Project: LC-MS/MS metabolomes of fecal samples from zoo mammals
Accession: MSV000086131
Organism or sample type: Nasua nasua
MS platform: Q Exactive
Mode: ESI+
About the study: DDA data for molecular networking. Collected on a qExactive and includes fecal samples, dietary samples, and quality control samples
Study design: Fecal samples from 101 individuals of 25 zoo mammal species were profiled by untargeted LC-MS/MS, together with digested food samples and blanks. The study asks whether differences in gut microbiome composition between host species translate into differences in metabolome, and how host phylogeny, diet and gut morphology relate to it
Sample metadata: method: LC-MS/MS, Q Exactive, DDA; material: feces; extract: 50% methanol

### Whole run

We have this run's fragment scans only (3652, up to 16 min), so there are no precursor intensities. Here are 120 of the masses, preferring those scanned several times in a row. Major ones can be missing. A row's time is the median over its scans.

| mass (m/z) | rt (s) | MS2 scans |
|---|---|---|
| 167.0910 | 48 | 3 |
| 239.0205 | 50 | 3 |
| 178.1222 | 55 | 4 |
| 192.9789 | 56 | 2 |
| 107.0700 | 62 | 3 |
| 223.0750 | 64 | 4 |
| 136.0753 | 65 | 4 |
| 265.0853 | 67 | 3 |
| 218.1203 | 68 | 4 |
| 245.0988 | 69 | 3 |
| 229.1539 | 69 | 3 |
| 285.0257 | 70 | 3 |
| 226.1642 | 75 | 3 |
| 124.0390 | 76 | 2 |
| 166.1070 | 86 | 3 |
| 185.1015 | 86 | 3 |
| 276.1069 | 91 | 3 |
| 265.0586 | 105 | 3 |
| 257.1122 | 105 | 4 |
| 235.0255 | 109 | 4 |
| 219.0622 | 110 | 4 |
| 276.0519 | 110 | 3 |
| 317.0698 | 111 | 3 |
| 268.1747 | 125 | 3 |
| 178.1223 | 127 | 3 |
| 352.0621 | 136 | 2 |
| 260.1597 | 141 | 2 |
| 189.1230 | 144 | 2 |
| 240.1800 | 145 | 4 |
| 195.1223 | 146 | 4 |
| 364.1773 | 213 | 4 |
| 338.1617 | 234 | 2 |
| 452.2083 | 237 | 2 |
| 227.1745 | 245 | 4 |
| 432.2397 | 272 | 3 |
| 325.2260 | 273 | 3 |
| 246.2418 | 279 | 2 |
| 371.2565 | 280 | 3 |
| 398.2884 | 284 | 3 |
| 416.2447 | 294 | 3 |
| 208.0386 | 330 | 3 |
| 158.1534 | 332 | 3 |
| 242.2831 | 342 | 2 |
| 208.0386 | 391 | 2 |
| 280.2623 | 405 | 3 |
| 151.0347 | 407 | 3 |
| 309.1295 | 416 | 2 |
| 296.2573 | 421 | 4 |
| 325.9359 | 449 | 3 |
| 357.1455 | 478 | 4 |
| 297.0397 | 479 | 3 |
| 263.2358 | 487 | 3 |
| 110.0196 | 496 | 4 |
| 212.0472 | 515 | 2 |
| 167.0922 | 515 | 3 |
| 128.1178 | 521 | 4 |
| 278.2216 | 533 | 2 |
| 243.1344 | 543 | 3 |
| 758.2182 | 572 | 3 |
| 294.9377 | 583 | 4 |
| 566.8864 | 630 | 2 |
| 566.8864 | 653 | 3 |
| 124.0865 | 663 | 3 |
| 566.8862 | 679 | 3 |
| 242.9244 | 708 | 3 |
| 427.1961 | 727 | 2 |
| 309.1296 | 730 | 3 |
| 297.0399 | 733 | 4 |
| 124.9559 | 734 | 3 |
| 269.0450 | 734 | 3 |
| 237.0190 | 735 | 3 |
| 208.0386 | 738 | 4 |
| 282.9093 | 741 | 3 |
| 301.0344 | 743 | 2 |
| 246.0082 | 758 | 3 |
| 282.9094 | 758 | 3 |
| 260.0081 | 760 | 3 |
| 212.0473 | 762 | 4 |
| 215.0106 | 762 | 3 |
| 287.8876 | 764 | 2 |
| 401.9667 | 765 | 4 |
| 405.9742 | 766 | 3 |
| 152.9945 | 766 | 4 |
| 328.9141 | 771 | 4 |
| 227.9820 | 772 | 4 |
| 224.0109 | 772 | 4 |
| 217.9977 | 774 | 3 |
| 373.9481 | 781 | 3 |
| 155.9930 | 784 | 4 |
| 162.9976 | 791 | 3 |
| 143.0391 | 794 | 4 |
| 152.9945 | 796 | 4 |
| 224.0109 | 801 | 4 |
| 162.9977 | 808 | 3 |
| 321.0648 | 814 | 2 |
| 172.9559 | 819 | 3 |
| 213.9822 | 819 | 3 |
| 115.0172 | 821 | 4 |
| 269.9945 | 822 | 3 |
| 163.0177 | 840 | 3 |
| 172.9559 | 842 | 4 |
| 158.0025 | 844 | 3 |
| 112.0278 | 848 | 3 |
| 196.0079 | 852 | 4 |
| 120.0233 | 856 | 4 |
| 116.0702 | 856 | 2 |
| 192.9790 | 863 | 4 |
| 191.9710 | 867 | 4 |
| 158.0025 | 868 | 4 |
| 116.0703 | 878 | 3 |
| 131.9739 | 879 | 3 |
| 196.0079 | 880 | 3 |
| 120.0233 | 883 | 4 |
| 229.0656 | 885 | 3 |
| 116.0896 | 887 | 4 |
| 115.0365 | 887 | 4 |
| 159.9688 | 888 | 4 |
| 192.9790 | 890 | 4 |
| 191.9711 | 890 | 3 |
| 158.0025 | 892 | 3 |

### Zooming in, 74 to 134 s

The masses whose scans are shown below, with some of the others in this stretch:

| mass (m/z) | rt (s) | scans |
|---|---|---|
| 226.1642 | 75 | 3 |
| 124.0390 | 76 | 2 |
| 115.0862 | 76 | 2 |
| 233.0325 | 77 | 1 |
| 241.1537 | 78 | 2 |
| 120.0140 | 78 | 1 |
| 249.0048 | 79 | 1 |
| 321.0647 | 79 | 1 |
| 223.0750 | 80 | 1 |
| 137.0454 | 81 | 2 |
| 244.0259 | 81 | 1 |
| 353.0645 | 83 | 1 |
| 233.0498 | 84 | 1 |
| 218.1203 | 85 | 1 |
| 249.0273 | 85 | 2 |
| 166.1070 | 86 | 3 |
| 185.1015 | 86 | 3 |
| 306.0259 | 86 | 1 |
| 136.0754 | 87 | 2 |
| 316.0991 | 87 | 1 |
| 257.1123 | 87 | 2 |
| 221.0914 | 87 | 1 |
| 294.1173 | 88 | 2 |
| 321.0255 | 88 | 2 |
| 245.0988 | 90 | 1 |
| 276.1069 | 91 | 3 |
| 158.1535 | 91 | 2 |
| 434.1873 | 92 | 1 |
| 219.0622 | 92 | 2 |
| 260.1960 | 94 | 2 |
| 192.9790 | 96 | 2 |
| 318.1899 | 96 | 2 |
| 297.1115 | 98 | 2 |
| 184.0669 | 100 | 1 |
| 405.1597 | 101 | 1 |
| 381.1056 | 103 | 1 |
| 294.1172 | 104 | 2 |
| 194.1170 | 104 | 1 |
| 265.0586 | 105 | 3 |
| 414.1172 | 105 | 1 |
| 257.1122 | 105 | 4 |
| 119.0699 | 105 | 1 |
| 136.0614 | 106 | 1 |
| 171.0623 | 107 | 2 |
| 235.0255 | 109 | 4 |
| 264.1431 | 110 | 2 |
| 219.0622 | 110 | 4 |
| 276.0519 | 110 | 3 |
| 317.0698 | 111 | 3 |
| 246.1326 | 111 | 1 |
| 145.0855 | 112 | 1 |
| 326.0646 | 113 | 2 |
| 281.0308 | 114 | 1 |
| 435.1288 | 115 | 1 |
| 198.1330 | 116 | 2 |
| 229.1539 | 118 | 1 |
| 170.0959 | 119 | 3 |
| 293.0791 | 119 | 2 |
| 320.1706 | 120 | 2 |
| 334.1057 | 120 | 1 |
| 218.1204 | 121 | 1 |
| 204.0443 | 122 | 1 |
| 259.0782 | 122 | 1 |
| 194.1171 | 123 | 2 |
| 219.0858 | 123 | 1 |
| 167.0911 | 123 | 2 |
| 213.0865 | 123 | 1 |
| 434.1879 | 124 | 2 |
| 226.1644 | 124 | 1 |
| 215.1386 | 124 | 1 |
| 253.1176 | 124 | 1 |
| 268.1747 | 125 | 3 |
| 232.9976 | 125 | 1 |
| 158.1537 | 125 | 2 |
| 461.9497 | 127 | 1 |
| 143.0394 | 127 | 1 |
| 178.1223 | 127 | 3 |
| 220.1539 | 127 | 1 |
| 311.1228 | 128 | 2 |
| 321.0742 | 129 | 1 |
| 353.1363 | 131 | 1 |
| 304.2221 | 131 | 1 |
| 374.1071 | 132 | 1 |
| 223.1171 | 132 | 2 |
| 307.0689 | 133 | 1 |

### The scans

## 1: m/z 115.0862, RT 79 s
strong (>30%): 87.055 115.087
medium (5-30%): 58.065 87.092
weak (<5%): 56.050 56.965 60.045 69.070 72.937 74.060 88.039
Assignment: C5H11N2O+; most likely C5H10N2O as [M+H]+. No structure assigned.
Possible structures for C5H10N2O [M+H]+ (probability):
- 1,3-Dimethyl-2-imidazolidinone, CN1CCN(C)C1=O: 0.39
- 1-methylpiperazin-2-one, CN1CCNCC1=O: 0.04
- something else: 0.57

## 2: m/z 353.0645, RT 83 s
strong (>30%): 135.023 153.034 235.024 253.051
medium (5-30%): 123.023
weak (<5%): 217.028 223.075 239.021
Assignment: Not annotated.

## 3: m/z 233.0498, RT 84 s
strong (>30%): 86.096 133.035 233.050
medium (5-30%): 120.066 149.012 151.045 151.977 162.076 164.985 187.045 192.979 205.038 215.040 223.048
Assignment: Losses from the precursor: H2O to 215.040, CH2O2 to 187.045. Fragments with one fitting formula: 162.076 C6H12NO4+.

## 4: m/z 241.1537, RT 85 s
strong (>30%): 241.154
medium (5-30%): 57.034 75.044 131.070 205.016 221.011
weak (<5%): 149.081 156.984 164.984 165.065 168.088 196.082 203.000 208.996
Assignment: Fragments with one fitting formula: 168.088 C6H10N5O+, 131.070 C6H11O3+, 75.044 C3H7O2+, 57.034 C3H5O+.

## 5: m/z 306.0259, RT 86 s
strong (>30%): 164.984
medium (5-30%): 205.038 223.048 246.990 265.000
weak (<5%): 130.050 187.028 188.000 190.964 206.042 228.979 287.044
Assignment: Likely iron adduct ion: FeC10H15N2O4Na+.

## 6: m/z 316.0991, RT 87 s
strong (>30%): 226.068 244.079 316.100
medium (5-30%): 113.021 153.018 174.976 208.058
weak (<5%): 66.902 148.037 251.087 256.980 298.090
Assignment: Formula C11H19NO8, ion [M+Na]+. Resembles N-Acetylmuramic Acid (O=C(O)C(C)OC1C(O)C(CO)OC(O)C1N=C(C)O) but not peak for peak; possibly an isomer. Compound class: Organic oxygen compounds / Organooxygen compounds.

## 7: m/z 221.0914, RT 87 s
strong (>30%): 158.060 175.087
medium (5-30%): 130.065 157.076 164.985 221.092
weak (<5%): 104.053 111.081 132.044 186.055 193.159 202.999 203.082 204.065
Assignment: C11H13N2O3+; most likely C11H12N2O3 as [M+H]+. No structure assigned.
Possible structures for C11H12N2O3 [M+H]+ (probability):
- Oxindolylalanine, NC(CC1C(=O)Nc2ccccc21)C(=O)O: 0.50
- O=C(O)C1CC2c3ccccc3NOC2N1: 0.04
- 2-(3-amino-2-oxo-3,4-dihydro-1H-quinolin-4-yl)acetic acid, NC1C(=O)Nc2ccccc2C1CC(=O)O: 0.04
- O=C(O)C1CC2(O)c3ccccc3NC2N1: 0.03
- something else: 0.39

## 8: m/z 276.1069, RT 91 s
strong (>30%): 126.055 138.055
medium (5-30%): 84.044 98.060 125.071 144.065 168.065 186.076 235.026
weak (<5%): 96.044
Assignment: Likely N-Acetylmuramic Acid, CC(=O)NC1C(O)OC(CO)C(O)C1OC(C)C(=O)O (C11H19NO8, [M+H-H2O]+). Likely class: Organooxygen compounds.
Possible structures (probability):
- N-Acetylmuramic Acid, CC(=O)NC1C(O)OC(CO)C(O)C1OC(C)C(=O)O as [M+H-H2O]+: 0.77
- CC(O)=NC1C2OCC(O2)C(O)C1OC(C)C(=O)O as [M+H]+: 0.13
- something else: 0.10

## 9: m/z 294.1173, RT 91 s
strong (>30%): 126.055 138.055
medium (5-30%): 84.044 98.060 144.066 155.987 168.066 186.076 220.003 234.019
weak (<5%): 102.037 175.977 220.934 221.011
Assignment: Elutes with scan 8, and together they fit one molecule, C11H19NO8, as [M+H-H2O]+ there and [M+H]+ here. [M+H]+ of C11H19NO8; best candidate, uncertain: N-Acetylmuramic Acid, CC(=O)NC1C(O)OC(CO)C(O)C1OC(C)C(=O)O. Likely class: Organooxygen compounds.
Possible structures for C11H19NO8 [M+H]+ (probability):
- N-Acetylmuramic Acid, CC(=O)NC1C(O)OC(CO)C(O)C1OC(C)C(=O)O: 0.71
- something else: 0.29

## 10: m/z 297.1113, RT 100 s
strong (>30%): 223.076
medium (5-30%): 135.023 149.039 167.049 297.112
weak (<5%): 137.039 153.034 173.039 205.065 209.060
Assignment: Precursor ion composition C18H17O4+; no structure assigned.

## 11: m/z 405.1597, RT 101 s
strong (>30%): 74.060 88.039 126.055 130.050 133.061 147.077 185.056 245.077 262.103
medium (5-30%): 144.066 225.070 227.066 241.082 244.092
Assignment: C15H25N4O9+; most likely C15H24N4O9 as [M+H]+. No structure assigned. Likely class: Polypeptides.
Possible structures for C15H24N4O9 [M+H]+ (probability):
- CC(=O)NC(C(=O)NC(CC(=O)O)C(=O)NC(CCC(N)=O)C(=O)O)C(C)O (in silico): 0.17
- something else: 0.83

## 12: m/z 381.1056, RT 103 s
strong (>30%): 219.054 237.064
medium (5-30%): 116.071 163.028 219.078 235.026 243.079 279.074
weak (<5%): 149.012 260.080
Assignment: Losses from the precursor: C6H10O5 to 219.054. Fragments with one fitting formula: 116.071 C5H10NO2+.

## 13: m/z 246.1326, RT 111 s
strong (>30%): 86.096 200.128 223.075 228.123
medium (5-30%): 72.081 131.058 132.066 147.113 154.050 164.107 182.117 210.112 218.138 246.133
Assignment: Ion formula C11H20NO5+; adduct and structure open. Likely class: Carboxylic acids and derivatives.

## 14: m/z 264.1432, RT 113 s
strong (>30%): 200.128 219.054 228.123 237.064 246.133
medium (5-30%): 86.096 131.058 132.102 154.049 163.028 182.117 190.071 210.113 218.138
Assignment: C11H22NO6+; most likely C11H21NO6 as [M+H]+. No structure assigned. Likely class: Carboxylic acids and derivatives.
Possible structures for C11H21NO6 [M+H]+ (probability):
- CC(C)CC(NCC(=O)C(O)C(O)CO)C(=O)O: 0.19
- CC(C)CC(NCC1(O)OCC(O)C1O)C(=O)O (in silico): 0.06
- something else: 0.75

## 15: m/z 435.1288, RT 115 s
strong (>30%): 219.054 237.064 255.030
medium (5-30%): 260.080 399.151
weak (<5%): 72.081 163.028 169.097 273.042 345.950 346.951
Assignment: Formula candidates: C17H24N4NaO6S+ 0.08.

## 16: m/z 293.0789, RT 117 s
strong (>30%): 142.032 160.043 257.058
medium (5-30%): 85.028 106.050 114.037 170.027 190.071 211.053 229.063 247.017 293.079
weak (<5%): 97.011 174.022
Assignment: Ion formula C10H17N2O6S+; adduct and structure open. Likely class: Carboxylic acids and derivatives.

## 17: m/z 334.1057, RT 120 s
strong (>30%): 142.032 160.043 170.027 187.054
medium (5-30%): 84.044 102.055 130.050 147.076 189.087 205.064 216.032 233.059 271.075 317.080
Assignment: C12H20N3O6S+; most likely C12H19N3O6S as [M+H]+. No structure assigned. Likely class: Carboxylic acids and derivatives.

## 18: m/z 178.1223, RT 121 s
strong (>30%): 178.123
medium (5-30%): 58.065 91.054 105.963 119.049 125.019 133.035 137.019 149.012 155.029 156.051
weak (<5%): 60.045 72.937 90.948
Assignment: Ion formula probably C11H16NO+.

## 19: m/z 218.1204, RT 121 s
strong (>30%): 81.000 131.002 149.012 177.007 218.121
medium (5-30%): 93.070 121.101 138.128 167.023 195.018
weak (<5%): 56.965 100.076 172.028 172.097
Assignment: Ion formula probably C10H20NO2S+. Much of the strong signal is not assigned to this ion.

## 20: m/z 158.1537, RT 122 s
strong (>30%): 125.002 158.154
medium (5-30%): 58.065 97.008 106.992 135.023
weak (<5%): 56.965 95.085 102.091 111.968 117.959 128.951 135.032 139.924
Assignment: Ion formula probably C9H20NO+. This scan alone may not settle the call.

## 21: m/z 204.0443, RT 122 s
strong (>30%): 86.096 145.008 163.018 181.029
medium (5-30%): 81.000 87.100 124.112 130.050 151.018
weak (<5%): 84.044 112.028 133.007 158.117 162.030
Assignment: Fragments with one fitting formula: 130.050 C5H8NO3+.

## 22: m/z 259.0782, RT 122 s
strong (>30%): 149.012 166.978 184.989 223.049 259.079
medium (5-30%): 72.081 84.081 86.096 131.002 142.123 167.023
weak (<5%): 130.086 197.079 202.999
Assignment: No confident match or formula.

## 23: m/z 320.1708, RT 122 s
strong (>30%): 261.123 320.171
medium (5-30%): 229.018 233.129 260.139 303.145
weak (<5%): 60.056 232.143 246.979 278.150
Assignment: [M+H]+ of C15H21N5O3; a weak lead is N=C(N)NCCCC1NC(=O)C(Cc2ccc(O)cc2)NC1=O or something close to it.

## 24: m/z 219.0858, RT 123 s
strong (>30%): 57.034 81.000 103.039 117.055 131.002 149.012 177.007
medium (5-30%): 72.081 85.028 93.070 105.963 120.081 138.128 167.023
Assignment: Losses from the precursor: C6H10O5 to 57.034. Fragments with one fitting formula: 120.081 C8H10N+, 117.055 C5H9O3+, 103.039 C4H7O3+, 72.081 C4H10N+, 57.034 C3H5O+. Commonly read as 120.081 (phenylalanine immonium), though other structures fit.

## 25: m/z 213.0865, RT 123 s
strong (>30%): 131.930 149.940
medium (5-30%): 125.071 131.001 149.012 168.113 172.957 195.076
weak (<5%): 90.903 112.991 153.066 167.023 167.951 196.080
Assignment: Ion formula C9H13N2O4+; adduct and structure open. This scan alone may not settle the call. Much of the strong signal is not assigned to this ion.

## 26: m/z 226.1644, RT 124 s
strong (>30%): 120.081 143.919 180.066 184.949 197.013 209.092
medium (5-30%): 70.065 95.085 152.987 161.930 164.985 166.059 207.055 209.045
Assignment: Fragments with one fitting formula: 70.065 C4H8N+.

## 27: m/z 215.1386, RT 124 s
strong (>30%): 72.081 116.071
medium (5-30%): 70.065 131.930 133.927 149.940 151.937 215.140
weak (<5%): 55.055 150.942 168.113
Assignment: Likely Valylproline, CC(C)C(N)C(=O)N1CCCC1C(=O)O or a close isomer (C10H18N2O3, [M+H]+). Likely class: Carboxylic acids and derivatives.

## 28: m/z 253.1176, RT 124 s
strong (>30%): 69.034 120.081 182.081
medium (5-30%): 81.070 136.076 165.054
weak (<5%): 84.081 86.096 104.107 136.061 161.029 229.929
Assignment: C12H17N2O4+; most likely C12H16N2O4 as [M+H]+. No structure assigned. Likely class: Carboxylic acids and derivatives.

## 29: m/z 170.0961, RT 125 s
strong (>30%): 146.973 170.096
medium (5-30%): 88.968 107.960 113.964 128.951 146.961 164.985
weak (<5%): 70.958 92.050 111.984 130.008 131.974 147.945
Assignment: Ion formula probably C12H12N+.

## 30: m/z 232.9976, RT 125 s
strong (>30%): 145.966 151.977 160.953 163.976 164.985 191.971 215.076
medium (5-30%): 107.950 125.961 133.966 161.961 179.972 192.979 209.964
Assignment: Likely inorganic or metal-containing ion.

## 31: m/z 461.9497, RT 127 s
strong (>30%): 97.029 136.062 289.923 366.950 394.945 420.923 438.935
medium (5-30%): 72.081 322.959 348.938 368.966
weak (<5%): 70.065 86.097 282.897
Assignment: Likely inorganic or metal-containing ion.

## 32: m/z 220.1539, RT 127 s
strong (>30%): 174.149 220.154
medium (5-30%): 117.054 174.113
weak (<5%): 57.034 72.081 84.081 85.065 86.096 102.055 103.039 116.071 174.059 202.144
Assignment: C10H22NO4+; most likely C10H21NO4 as [M+H]+. No structure assigned. Likely class: Carboxylic acids and derivatives.

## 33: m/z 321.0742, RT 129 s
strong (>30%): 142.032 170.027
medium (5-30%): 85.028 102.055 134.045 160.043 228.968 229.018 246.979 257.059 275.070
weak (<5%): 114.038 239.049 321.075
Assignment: Formula candidates: C11H17N2O7S+ 0.56. The first would be C11H16N2O7S as [M+H]+. Fragments with one fitting formula: 102.055 C4H8NO2+, 85.028 C4H5O2+.

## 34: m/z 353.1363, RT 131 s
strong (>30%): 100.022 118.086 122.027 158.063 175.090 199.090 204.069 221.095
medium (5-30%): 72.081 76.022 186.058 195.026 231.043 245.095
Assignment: Formula candidates: C13H25N2O7S+ 0.67. Losses from the precursor: C5H8O4 to 221.095. Fragments with one fitting formula: 118.086 C5H12NO2+, 72.081 C4H10N+.

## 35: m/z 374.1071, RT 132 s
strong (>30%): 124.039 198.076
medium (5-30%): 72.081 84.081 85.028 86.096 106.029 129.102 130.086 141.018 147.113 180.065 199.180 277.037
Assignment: C15H20NO10+; most likely C15H19NO10 as [M+H]+. No structure assigned. Likely class: Organooxygen compounds.
Possible structures for C15H19NO10 [M+H]+ (probability):
- O=C(OCC(O)COC1OC(C(=O)O)C(O)C(O)C1O)c1cccnc1 (in silico): 0.08
- O=C(OCC(CO)OC1OC(C(=O)O)C(O)C(O)C1O)c1cccnc1 (in silico): 0.04
- something else: 0.88

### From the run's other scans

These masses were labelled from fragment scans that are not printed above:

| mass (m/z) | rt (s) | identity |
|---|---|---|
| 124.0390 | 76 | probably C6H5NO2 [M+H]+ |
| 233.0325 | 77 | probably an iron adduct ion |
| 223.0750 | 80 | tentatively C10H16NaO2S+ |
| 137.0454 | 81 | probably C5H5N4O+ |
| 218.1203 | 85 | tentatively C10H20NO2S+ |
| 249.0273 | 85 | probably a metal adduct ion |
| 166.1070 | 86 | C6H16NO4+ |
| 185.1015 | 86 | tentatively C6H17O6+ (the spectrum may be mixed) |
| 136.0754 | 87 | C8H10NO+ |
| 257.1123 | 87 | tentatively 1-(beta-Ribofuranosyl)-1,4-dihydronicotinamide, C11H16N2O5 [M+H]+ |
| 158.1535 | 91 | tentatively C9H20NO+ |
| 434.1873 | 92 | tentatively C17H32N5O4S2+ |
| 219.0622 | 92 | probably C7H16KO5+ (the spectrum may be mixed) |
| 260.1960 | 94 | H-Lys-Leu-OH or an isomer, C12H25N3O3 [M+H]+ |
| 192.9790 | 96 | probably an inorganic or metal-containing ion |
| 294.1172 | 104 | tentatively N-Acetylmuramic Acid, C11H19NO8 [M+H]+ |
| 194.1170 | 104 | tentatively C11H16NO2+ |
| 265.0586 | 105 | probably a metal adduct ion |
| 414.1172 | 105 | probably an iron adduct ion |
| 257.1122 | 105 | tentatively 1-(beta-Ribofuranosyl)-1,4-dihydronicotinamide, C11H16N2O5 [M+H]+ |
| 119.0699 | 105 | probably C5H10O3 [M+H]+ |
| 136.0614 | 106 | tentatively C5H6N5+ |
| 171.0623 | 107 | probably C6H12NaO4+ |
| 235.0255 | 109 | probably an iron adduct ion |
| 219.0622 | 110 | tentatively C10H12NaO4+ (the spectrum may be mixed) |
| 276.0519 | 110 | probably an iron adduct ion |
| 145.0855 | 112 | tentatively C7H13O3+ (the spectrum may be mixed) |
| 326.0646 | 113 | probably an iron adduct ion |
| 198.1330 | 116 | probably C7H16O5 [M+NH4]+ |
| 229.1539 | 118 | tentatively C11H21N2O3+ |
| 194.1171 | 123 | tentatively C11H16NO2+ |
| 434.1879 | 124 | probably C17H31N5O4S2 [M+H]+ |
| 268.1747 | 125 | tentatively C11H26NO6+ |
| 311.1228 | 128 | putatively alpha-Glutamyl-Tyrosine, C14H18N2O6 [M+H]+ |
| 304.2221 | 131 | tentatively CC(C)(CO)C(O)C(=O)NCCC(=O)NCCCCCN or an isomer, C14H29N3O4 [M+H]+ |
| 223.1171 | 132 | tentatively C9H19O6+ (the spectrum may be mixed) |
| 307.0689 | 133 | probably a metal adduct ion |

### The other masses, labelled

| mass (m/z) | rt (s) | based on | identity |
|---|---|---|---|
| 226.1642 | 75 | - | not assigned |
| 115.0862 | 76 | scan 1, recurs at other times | probably C5H10N2O [M+H]+ (perhaps background, or a peak's tail) |
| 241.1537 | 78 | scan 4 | not assigned |
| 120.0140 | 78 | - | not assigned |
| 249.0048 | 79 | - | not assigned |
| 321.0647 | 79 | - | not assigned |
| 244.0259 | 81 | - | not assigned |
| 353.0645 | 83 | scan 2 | not assigned |
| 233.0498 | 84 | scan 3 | not assigned |
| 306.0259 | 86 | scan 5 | probably an iron adduct ion |
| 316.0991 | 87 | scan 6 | tentatively N-Acetylmuramic Acid or an isomer, C11H19NO8 [M+Na]+ |
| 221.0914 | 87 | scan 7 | probably C11H12N2O3 [M+H]+ |
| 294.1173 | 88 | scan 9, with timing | probably [M+H]+ of the molecule that gives 276.1069 (likely N-Acetylmuramic Acid) |
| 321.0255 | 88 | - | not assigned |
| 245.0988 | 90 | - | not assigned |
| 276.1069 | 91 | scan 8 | likely N-Acetylmuramic Acid, C11H19NO8 [M+H-H2O]+ |
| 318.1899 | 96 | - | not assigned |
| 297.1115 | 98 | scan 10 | C18H17O4+ |
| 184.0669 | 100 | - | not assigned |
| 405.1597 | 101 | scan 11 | probably C15H24N4O9 [M+H]+ |
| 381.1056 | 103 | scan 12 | not assigned |
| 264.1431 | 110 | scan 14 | probably C11H21NO6 [M+H]+ |
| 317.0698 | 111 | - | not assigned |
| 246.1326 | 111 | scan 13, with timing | probably [M+H-H2O]+ of the molecule that gives 264.1431 (C11H21NO6) |
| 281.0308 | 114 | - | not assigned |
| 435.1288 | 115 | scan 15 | not assigned |
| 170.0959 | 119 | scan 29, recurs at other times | tentatively C12H12N+ (perhaps background, or a peak's tail) |
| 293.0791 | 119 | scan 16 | C10H17N2O6S+ |
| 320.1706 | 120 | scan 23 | tentatively N=C(N)NCCCC1NC(=O)C(Cc2ccc(O)cc2)NC1=O or an isomer, C15H21N5O3 [M+H]+ |
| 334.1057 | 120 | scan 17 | probably C12H19N3O6S [M+H]+ |
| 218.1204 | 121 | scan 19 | tentatively C10H20NO2S+ (the spectrum may be mixed) |
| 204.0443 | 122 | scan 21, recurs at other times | not assigned (perhaps background, or a peak's tail) |
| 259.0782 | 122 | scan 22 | not assigned |
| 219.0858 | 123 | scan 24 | not assigned |
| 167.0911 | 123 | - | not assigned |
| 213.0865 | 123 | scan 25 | probably C9H13N2O4+ (the spectrum may be mixed) |
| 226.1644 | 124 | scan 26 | not assigned |
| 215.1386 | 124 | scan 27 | likely Valylproline or an isomer, C10H18N2O3 [M+H]+ |
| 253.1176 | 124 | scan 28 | probably C12H16N2O4 [M+H]+ |
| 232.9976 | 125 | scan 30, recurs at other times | probably an inorganic or metal-containing ion (perhaps background, or a peak's tail) |
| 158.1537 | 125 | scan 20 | tentatively C9H20NO+ |
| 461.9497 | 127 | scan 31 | probably an inorganic or metal-containing ion |
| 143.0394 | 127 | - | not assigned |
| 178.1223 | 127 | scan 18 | tentatively C11H16NO+ |
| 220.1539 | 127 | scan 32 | probably C10H21NO4 [M+H]+ |
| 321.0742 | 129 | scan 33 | not assigned |
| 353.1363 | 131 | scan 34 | not assigned |
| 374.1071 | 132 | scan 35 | probably C15H19NO10 [M+H]+ |

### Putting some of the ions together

- At 91 s, 2 masses probably come from one molecule, likely N-Acetylmuramic Acid (C11H19NO8): 276.1069 [M+H-H2O]+ and 294.1173 [M+H]+.
- At 110 s, 2 masses probably come from one molecule, C11H21NO6: 264.1431 [M+H]+ and 246.1326 [M+H-H2O]+.